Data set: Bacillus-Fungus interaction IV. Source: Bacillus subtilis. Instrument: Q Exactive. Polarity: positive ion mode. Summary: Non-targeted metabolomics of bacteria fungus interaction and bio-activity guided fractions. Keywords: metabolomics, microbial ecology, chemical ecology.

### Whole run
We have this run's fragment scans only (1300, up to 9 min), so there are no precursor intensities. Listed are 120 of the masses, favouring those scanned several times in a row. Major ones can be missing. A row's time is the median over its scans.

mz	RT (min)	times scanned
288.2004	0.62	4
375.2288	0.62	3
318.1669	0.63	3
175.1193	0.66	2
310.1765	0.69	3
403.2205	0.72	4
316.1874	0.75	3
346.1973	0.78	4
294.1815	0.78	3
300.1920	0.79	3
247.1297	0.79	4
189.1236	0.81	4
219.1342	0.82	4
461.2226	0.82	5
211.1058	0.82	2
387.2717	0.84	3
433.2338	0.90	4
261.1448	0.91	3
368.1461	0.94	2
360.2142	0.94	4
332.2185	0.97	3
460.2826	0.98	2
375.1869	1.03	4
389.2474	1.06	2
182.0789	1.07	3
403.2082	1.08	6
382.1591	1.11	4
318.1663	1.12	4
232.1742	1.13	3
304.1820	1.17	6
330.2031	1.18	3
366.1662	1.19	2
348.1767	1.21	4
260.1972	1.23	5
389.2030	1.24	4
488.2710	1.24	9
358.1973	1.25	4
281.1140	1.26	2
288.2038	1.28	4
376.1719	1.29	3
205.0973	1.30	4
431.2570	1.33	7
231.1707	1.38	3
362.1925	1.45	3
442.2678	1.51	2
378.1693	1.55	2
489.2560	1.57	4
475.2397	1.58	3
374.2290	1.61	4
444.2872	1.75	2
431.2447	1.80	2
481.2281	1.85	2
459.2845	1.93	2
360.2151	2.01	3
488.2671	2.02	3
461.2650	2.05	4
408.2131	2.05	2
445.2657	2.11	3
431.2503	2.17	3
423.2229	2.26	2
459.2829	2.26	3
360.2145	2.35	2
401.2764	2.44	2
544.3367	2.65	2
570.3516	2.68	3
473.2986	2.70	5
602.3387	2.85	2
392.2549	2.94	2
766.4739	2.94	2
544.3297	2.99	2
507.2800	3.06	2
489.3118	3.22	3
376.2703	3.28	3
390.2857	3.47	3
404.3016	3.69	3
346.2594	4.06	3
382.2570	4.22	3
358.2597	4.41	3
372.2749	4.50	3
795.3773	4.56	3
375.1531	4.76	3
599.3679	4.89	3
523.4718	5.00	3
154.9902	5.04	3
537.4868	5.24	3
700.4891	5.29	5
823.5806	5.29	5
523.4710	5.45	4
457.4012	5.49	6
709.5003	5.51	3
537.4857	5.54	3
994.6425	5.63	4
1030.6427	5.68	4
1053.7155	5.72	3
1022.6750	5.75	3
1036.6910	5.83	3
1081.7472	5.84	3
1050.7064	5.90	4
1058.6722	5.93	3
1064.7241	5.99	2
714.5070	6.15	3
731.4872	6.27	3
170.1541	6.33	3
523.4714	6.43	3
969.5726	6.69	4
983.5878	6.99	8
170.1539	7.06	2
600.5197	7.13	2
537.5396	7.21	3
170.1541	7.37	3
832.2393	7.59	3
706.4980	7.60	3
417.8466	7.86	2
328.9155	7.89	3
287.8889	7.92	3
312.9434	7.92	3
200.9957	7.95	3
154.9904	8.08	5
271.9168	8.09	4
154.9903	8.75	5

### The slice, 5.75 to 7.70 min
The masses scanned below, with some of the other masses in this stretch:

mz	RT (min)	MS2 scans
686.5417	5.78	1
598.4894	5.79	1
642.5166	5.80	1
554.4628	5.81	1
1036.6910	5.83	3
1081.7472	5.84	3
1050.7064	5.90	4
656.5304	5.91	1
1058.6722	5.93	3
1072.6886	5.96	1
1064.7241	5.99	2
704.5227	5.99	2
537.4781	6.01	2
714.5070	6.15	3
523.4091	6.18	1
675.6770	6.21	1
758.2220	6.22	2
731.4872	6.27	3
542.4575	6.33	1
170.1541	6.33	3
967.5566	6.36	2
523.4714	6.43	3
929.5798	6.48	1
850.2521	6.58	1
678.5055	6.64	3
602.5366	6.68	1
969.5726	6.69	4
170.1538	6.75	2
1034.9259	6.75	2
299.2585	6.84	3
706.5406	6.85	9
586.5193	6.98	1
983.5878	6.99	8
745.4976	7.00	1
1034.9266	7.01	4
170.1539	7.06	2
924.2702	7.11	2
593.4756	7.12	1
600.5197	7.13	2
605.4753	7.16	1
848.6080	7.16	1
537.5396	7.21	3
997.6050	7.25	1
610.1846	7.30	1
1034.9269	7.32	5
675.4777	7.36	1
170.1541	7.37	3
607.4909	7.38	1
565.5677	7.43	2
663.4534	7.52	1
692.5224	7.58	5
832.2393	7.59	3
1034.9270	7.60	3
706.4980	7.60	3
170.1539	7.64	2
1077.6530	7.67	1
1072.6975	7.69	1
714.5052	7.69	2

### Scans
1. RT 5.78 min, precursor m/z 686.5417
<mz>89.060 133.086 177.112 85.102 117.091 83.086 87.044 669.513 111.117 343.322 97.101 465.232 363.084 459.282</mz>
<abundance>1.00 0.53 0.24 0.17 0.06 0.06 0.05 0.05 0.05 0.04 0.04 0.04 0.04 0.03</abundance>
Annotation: [M+NH4]+ of C35H72O11; a weak lead is CCCCCCCCCCCCCCCOCCOCCOCCOCCOCCOCCOCCOCCOCCOCCO or something close to it. Likely class: Organooxygen compounds.
Peak formulas, by exact mass: 669.513 C35H73O11+ (NH3 lost) | 343.322 C21H43O3+ | 177.112 C8H17O4+ | 133.086 C6H13O3+ | 117.091 C6H13O2+ | 111.117 C8H15+ | 97.101 C7H13+ | 89.060 C4H9O2+ | 87.044 C4H7O2+ | 85.102 C6H13+ | 83.086 C6H11+

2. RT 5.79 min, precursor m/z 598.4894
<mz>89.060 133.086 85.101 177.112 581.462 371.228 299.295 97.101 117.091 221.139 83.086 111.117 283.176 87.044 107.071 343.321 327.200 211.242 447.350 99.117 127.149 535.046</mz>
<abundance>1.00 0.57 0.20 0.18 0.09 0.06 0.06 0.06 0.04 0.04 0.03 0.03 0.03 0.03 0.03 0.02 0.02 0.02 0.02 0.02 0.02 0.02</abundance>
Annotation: [M+NH4]+ of C31H64O9; a weak lead is CCCCCCCCCCCCCCCOCCOCCOCCOCCOCCOCCOCCOCCO or something close to it. Likely class: Organooxygen compounds.
Peak formulas, by exact mass: 581.462 C31H65O9+ (NH3 lost) | 371.228 C16H35O9+ | 299.295 C19H39O2+ | 117.091 C6H13O2+ | 97.101 C7H13+ | 85.101 C6H13+

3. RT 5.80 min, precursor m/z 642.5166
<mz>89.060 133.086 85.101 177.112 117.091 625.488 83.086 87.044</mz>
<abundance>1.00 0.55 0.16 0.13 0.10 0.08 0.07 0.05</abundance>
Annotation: C33H72NO10+; most likely C33H68O10 as [M+NH4]+. No structure assigned. Likely class: Organooxygen compounds. A better scan would help confirm this.
Candidates for C33H68O10 [M+NH4]+, with the chance of each: CCCCCCCCCCCCCCCOCCOCCOCCOCCOCCOCCOCCOCCOCCO 41% | something else 59%
Peak formulas, by exact mass: 625.488 C33H69O10+ (NH3 lost) | 177.112 C8H17O4+ | 133.086 C6H13O3+ | 117.091 C6H13O2+ | 89.060 C4H9O2+ | 87.044 C4H7O2+ | 85.101 C6H13+ | 83.086 C6H11+

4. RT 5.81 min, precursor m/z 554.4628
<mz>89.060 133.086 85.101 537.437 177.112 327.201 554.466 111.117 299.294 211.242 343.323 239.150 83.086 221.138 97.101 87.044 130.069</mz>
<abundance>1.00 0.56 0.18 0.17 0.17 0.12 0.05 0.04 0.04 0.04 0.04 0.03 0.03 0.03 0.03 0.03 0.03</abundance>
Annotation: Level 3: related to the [M+NH4]+ ion of Polidocanol, CCCCCCCCCCCCOCCOCCOCCOCCOCCOCCOCCOCCOCCO, with -CH2O2 (-46.0055 Da). Ion C29H64NO8+, neutral C29H60O8. Treat the relationship as a lead only.
Peak formulas, by exact mass: 554.466 precursor | 537.437 C29H61O8+ (NH3 lost) | 327.201 C14H31O8+ | 239.150 C10H23O6+ | 211.242 C15H31+ | 111.117 C8H15+ | 97.101 C7H13+ | 87.044 C4H7O2+ | 85.101 C6H13+ | 83.086 C6H11+

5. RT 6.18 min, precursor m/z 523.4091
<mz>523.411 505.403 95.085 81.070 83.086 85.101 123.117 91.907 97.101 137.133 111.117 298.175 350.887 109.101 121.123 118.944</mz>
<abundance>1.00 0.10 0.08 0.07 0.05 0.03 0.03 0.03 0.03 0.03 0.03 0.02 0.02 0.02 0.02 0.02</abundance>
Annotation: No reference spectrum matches. Tentative formulas, best first: C30H55N2O5+ 0.13. Small ions: 137.133 C10H17+, 123.117 C9H15+, 111.117 C8H15+, 109.101 C8H13+, 97.101 C7H13+, 95.085 C7H11+, 85.101 C6H13+, 83.086 C6H11+, 81.070 C6H9+.

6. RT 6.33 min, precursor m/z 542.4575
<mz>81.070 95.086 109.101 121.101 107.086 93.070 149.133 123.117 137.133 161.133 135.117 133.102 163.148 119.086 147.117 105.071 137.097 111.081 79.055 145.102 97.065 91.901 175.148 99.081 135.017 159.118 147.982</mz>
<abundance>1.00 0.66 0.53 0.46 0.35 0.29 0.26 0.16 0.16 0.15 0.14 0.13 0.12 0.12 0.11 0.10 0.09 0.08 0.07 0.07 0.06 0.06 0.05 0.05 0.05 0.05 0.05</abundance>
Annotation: The ion is C35H60NO3+. Likely class: Prenol lipids.
Peak formulas, by exact mass: 175.148 C13H19+ | 163.148 C12H19+ | 161.133 C12H17+ | 159.118 C12H15+ | 149.133 C11H17+ | 147.117 C11H15+ | 145.102 C11H13+ | 137.133 C10H17+ | 137.097 C9H13O+ | 135.117 C10H15+ | 133.102 C10H13+ | 123.117 C9H15+ | 121.101 C9H13+ | 119.086 C9H11+ | 111.081 C7H11O+ | 109.101 C8H13+ | 107.086 C8H11+ | 105.071 C8H9+ | 99.081 C6H11O+ | 97.065 C6H9O+ | 95.086 C7H11+ | 93.070 C7H9+ | 81.070 C6H9+ | 79.055 C6H7+

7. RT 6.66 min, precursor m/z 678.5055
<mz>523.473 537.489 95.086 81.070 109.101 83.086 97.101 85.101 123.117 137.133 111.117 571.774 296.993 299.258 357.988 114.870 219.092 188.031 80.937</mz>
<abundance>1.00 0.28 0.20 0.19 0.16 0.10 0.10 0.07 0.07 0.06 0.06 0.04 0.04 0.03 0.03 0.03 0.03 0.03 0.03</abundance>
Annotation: The ion is C36H73NO8P+. Likely class: Glycerophospholipids.
Peak formulas, by exact mass: 537.489 C34H65O4+ (C2H8NO4P lost) | 523.473 C33H63O4+ (C3H10NO4P lost) | 137.133 C10H17+ | 123.117 C9H15+ | 111.117 C8H15+ | 109.101 C8H13+ | 97.101 C7H13+ | 95.086 C7H11+ | 85.101 C6H13+ | 83.086 C6H11+ | 81.070 C6H9+

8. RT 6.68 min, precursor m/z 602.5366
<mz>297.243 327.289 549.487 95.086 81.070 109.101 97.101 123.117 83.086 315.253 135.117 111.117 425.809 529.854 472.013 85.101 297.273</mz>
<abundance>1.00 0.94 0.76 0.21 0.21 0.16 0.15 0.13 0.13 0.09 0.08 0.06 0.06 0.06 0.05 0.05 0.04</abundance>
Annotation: Tentative composition C35H72NO6+.
Peak formulas, by exact mass: 549.487 C35H65O4+ (2 H2O + NH3 lost) | 327.289 C20H39O3+ | 315.253 C18H35O4+ | 297.243 C18H33O3+ | 135.117 C10H15+ | 123.117 C9H15+ | 111.117 C8H15+ | 109.101 C8H13+ | 97.101 C7H13+ | 95.086 C7H11+ | 85.101 C6H13+ | 83.086 C6H11+ | 81.070 C6H9+

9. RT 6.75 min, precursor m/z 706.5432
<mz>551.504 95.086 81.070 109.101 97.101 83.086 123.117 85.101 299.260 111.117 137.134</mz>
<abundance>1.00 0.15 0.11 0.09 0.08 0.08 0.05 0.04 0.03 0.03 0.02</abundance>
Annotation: Tentative composition C38H77NO8P+. A better scan would help confirm this.
Peak formulas, by exact mass: 551.504 C35H67O4+ (C3H10NO4P lost) | 123.117 C9H15+ | 109.101 C8H13+ | 97.101 C7H13+ | 95.086 C7H11+ | 85.101 C6H13+ | 83.086 C6H11+ | 81.070 C6H9+

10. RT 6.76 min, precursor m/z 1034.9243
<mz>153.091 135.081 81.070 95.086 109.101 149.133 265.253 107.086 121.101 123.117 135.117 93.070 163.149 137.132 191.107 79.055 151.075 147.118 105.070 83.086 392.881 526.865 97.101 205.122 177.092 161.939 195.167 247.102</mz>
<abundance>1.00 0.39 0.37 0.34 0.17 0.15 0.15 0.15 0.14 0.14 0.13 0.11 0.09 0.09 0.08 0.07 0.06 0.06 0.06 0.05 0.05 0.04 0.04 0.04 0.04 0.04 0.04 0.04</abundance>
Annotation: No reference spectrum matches. No formula scored well. Small ions: 163.149 C12H19+, 149.133 C11H17+, 147.118 C11H15+, 137.132 C10H17+, 135.117 C10H15+, 123.117 C9H15+, 121.101 C9H13+, 109.101 C8H13+, 107.086 C8H11+, 105.070 C8H9+, 95.086 C7H11+, 93.070 C7H9+, 83.086 C6H11+, 81.070 C6H9+, 79.055 C6H7+.

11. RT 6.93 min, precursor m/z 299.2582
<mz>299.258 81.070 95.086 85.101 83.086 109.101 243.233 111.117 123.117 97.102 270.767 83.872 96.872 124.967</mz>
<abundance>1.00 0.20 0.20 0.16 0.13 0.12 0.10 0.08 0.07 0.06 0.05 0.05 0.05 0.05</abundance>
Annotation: Tentatively the lipid MG 15:0 (C18H36O4, [M+H-H2O]+).
Peak formulas, by exact mass: 299.258 precursor | 243.233 C15H31O2+ (C3H4O lost) | 123.117 C9H15+ (C9H20O3 lost) | 111.117 C8H15+ (C10H20O3 lost) | 109.101 C8H13+ (C10H22O3 lost) | 97.102 C7H13+ | 95.086 C7H11+ | 85.101 C6H13+ | 83.086 C6H11+ | 81.070 C6H9+

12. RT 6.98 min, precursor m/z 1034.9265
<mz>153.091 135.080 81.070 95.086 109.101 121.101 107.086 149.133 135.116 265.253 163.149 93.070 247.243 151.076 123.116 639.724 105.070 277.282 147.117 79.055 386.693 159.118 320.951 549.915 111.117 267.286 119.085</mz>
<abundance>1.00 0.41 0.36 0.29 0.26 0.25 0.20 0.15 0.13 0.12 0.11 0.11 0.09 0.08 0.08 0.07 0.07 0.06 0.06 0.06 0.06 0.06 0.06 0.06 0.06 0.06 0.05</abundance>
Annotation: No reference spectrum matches. No formula scored well. Small ions: 163.149 C12H19+, 149.133 C11H17+, 147.117 C11H15+, 135.116 C10H15+, 123.116 C9H15+, 121.101 C9H13+, 111.117 C8H15+, 109.101 C8H13+, 107.086 C8H11+, 105.070 C8H9+, 95.086 C7H11+, 93.070 C7H9+, 81.070 C6H9+, 79.055 C6H7+.

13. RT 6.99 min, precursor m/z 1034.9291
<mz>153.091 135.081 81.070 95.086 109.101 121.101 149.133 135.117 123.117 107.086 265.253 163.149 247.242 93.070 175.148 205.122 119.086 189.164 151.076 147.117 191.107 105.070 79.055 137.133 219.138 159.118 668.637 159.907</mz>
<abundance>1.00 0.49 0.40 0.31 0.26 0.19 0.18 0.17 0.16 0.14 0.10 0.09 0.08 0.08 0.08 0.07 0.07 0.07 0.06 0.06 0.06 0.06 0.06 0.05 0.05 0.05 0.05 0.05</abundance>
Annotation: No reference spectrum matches. No formula scored well. Small ions: 163.149 C12H19+, 159.118 C12H15+, 149.133 C11H17+, 147.117 C11H15+, 137.133 C10H17+, 135.117 C10H15+, 135.081 C9H11O+, 123.117 C9H15+, 121.101 C9H13+, 119.086 C9H11+, 109.101 C8H13+, 107.086 C8H11+, 105.070 C8H9+, 95.086 C7H11+, 93.070 C7H9+, 81.070 C6H9+, 79.055 C6H7+.

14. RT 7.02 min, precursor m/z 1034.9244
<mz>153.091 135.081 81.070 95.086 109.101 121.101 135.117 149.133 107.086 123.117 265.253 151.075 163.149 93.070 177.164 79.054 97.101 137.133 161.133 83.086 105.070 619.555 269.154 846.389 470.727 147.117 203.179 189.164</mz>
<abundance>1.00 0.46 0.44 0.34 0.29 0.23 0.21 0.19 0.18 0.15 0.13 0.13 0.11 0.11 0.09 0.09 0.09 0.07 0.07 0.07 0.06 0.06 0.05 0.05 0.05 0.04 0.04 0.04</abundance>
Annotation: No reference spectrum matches. No formula scored well. Small ions: 163.149 C12H19+, 161.133 C12H17+, 149.133 C11H17+, 137.133 C10H17+, 135.117 C10H15+, 123.117 C9H15+, 121.101 C9H13+, 109.101 C8H13+, 107.086 C8H11+, 105.070 C8H9+, 97.101 C7H13+, 95.086 C7H11+, 93.070 C7H9+, 83.086 C6H11+, 81.070 C6H9+, 79.054 C6H7+.

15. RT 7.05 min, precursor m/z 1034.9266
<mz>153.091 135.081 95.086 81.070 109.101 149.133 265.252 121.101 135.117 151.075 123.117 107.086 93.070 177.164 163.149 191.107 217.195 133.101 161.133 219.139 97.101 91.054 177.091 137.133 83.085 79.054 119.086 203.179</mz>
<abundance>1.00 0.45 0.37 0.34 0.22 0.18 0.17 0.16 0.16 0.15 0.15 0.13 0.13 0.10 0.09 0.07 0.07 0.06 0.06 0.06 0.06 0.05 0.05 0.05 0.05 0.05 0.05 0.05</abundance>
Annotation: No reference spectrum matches. No formula scored well. Small ions: 163.149 C12H19+, 161.133 C12H17+, 149.133 C11H17+, 137.133 C10H17+, 135.117 C10H15+, 135.081 C9H11O+, 133.101 C10H13+, 123.117 C9H15+, 121.101 C9H13+, 119.086 C9H11+, 109.101 C8H13+, 107.086 C8H11+, 97.101 C7H13+, 95.086 C7H11+, 93.070 C7H9+, 91.054 C7H7+, 83.085 C6H11+, 81.070 C6H9+, 79.054 C6H7+.

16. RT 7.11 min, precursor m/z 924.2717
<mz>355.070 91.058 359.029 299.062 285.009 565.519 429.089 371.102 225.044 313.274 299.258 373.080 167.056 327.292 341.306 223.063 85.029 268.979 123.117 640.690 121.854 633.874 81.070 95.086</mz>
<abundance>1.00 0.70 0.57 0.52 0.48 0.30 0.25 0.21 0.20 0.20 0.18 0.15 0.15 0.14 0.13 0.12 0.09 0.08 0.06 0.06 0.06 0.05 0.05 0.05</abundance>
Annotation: Reads as siloxane background ion.

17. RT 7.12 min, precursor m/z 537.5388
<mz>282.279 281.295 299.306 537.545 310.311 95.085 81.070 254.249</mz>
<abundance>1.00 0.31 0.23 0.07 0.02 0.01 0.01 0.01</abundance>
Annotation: Likely N-[2-(hexadecanoylamino)ethyl]hexadecanamide, CCCCCCCCCCCCCCCC(=O)NCCNC(=O)CCCCCCCCCCCCCCC or a close isomer (C34H68N2O2, [M+H]+). Likely class: Fatty Acyls.
Peak formulas, by exact mass: 299.306 C18H39N2O+ | 282.279 C18H36NO+ | 281.295 C18H37N2+

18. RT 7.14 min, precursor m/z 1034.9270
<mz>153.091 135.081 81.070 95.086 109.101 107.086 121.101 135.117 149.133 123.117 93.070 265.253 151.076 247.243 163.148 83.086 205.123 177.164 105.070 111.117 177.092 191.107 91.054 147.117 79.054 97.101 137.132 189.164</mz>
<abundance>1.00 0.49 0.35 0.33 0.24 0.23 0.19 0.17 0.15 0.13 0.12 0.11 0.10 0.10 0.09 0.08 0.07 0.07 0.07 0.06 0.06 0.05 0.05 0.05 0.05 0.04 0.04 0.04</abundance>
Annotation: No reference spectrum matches. No formula scored well. Small ions: 163.148 C12H19+, 149.133 C11H17+, 135.117 C10H15+, 135.081 C9H11O+, 123.117 C9H15+, 121.101 C9H13+, 111.117 C8H15+, 109.101 C8H13+, 107.086 C8H11+, 105.070 C8H9+, 95.086 C7H11+, 93.070 C7H9+, 91.054 C7H7+, 83.086 C6H11+, 81.070 C6H9+.

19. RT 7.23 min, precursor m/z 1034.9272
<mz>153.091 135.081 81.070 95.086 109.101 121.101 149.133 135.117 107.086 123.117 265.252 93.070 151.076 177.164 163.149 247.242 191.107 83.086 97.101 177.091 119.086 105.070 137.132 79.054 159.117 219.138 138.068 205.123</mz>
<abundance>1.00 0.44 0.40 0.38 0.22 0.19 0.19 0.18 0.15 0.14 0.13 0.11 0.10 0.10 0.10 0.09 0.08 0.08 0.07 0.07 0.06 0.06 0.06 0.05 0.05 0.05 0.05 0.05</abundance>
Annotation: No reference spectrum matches. No formula scored well. Small ions: 163.149 C12H19+, 159.117 C12H15+, 149.133 C11H17+, 137.132 C10H17+, 135.117 C10H15+, 123.117 C9H15+, 121.101 C9H13+, 119.086 C9H11+, 109.101 C8H13+, 107.086 C8H11+, 105.070 C8H9+, 97.101 C7H13+, 95.086 C7H11+, 93.070 C7H9+, 83.086 C6H11+, 81.070 C6H9+, 79.054 C6H7+.

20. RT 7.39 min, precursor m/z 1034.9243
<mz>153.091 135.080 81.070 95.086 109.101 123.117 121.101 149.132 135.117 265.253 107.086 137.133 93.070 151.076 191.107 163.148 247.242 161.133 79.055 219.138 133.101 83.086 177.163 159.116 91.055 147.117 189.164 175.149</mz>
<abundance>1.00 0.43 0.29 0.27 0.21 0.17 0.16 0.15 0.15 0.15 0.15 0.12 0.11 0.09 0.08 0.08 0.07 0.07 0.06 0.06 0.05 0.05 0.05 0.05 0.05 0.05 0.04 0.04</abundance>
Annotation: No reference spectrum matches. No formula scored well. Small ions: 163.148 C12H19+, 161.133 C12H17+, 159.116 C12H15+, 149.132 C11H17+, 137.133 C10H17+, 135.117 C10H15+, 133.101 C10H13+, 123.117 C9H15+, 121.101 C9H13+, 109.101 C8H13+, 107.086 C8H11+, 95.086 C7H11+, 93.070 C7H9+, 83.086 C6H11+, 81.070 C6H9+, 79.055 C6H7+.

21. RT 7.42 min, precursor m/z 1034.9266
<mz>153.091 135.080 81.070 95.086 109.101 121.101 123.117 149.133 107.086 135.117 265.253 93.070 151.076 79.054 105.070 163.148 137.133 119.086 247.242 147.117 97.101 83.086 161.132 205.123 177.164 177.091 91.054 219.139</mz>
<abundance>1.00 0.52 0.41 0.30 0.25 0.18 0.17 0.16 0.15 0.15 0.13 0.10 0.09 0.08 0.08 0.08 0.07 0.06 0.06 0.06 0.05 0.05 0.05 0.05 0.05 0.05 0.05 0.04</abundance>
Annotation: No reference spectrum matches. No formula scored well. Small ions: 163.148 C12H19+, 161.132 C12H17+, 149.133 C11H17+, 147.117 C11H15+, 137.133 C10H17+, 135.117 C10H15+, 123.117 C9H15+, 121.101 C9H13+, 119.086 C9H11+, 109.101 C8H13+, 107.086 C8H11+, 105.070 C8H9+, 97.101 C7H13+, 95.086 C7H11+, 93.070 C7H9+, 83.086 C6H11+, 81.070 C6H9+, 79.054 C6H7+.

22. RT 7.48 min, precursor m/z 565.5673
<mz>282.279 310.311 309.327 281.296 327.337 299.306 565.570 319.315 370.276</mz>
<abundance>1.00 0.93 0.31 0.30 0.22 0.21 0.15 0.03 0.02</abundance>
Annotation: [M+H]+ of C36H72N2O2; a weak lead is N-[2-(hexadecanoylamino)ethyl]octadecanamide, CCCCCCCCCCCCCCCCCC(=O)NCCNC(=O)CCCCCCCCCCCCCCC or something close to it. Likely class: Fatty Acyls.
Peak formulas, by exact mass: 565.570 precursor | 327.337 C20H43N2O+ | 310.311 C20H40NO+ | 309.327 C20H41N2+ | 299.306 C18H39N2O+ | 282.279 C18H36NO+ | 281.296 C18H37N2+

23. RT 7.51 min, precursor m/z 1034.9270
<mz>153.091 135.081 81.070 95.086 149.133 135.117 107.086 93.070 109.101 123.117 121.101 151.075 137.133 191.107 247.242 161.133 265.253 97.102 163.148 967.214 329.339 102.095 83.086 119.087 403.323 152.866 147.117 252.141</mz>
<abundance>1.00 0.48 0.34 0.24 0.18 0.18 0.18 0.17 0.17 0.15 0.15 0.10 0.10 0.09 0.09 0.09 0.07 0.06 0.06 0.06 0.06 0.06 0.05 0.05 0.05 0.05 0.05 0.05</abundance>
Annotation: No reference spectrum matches. No formula scored well. Small ions: 163.148 C12H19+, 161.133 C12H17+, 149.133 C11H17+, 137.133 C10H17+, 135.117 C10H15+, 135.081 C9H11O+, 123.117 C9H15+, 121.101 C9H13+, 109.101 C8H13+, 107.086 C8H11+, 97.102 C7H13+, 95.086 C7H11+, 93.070 C7H9+, 83.086 C6H11+, 81.070 C6H9+.

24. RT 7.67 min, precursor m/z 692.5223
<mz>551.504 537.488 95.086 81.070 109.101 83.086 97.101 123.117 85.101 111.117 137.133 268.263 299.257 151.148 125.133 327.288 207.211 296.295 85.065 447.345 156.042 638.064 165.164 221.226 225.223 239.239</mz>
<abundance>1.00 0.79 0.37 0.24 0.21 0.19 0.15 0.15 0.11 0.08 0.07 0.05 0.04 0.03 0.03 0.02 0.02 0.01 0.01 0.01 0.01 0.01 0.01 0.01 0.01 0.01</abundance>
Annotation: PE 32:0, C37H74NO8P, [M+H]+; phosphatidylethanolamine by its class-specific fragments.
Peak formulas, by exact mass: 551.504 C35H67O4+ (C2H8NO4P lost) | 537.488 C34H65O4+ (C3H10NO4P lost) | 268.263 C17H34NO+ | 137.133 C10H17+ | 123.117 C9H15+ | 111.117 C8H15+ | 109.101 C8H13+ | 97.101 C7H13+ | 95.086 C7H11+ | 85.101 C6H13+ | 83.086 C6H11+ | 81.070 C6H9+

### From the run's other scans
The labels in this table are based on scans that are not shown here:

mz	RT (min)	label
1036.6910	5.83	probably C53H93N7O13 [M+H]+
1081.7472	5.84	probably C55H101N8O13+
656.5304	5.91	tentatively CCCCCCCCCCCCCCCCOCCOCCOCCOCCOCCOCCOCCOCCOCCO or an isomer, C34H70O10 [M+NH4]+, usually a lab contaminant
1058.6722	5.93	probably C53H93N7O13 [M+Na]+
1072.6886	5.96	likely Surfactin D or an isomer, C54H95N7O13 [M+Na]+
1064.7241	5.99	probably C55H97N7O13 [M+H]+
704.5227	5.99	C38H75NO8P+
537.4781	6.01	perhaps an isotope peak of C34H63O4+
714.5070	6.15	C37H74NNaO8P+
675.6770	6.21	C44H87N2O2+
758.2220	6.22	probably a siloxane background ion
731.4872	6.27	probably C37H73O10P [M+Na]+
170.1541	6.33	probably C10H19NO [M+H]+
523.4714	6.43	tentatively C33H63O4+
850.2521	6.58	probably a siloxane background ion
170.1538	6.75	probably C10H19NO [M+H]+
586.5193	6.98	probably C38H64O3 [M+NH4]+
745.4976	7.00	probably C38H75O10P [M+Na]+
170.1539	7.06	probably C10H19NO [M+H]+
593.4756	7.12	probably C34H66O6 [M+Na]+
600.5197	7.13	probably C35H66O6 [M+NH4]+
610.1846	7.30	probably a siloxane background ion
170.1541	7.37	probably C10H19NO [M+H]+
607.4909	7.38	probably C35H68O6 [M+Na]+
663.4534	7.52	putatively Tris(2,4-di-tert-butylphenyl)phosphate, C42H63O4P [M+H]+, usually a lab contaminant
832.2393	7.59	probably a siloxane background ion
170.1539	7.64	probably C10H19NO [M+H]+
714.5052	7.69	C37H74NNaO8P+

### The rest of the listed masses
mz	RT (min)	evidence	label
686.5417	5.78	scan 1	tentatively CCCCCCCCCCCCCCCOCCOCCOCCOCCOCCOCCOCCOCCOCCOCCO or an isomer, C35H72O11 [M+NH4]+, usually a lab contaminant
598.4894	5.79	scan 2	tentatively CCCCCCCCCCCCCCCOCCOCCOCCOCCOCCOCCOCCOCCO or an isomer, C31H64O9 [M+NH4]+, usually a lab contaminant
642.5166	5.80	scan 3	probably C33H68O10 [M+NH4]+
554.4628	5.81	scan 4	probably C29H60O8 [M+NH4]+
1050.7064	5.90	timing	probably [M+H]+ of the molecule that gives 1072.6886 (likely Surfactin D or an isomer)
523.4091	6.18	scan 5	unknown
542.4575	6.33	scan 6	C35H60NO3+
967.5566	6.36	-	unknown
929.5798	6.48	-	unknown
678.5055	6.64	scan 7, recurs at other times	C36H73NO8P+ (perhaps background, or a peak's tail)
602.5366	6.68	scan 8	tentatively C35H72NO6+
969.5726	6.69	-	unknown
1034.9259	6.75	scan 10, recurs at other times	unknown (perhaps background, or a peak's tail)
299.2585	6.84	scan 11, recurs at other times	tentatively MG 15:0, C18H36O4 [M+H-H2O]+ (perhaps background, or a peak's tail)
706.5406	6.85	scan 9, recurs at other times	tentatively C38H77NO8P+ (perhaps background, or a peak's tail)
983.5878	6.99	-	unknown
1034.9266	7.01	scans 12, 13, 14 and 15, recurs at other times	unknown (perhaps background, or a peak's tail)
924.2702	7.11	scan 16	probably a siloxane background ion
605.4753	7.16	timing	probably [M+Na]+ of the molecule that gives 600.5197 (C35H66O6)
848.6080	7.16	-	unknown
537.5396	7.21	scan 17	likely N-[2-(hexadecanoylamino)ethyl]hexadecanamide or an isomer, C34H68N2O2 [M+H]+, usually a lab contaminant
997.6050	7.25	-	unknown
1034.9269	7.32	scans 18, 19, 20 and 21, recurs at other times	unknown (perhaps background, or a peak's tail)
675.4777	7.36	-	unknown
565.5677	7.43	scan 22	tentatively N-[2-(hexadecanoylamino)ethyl]octadecanamide or an isomer, C36H72N2O2 [M+H]+, usually a lab contaminant
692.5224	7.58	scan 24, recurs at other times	PE 32:0, C37H74NO8P [M+H]+ (perhaps background, or a peak's tail)
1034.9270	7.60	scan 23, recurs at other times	unknown (perhaps background, or a peak's tail)
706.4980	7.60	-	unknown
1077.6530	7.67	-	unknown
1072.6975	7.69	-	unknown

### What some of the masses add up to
- At 5.96 min, 2 masses probably come from one molecule, likely Surfactin D or an isomer (C54H95N7O13): 1072.6886 [M+Na]+ and 1050.7064 [M+H]+.
- At 7.13 min, 2 masses probably come from one molecule, C35H66O6: 600.5197 [M+NH4]+ and 605.4753 [M+Na]+.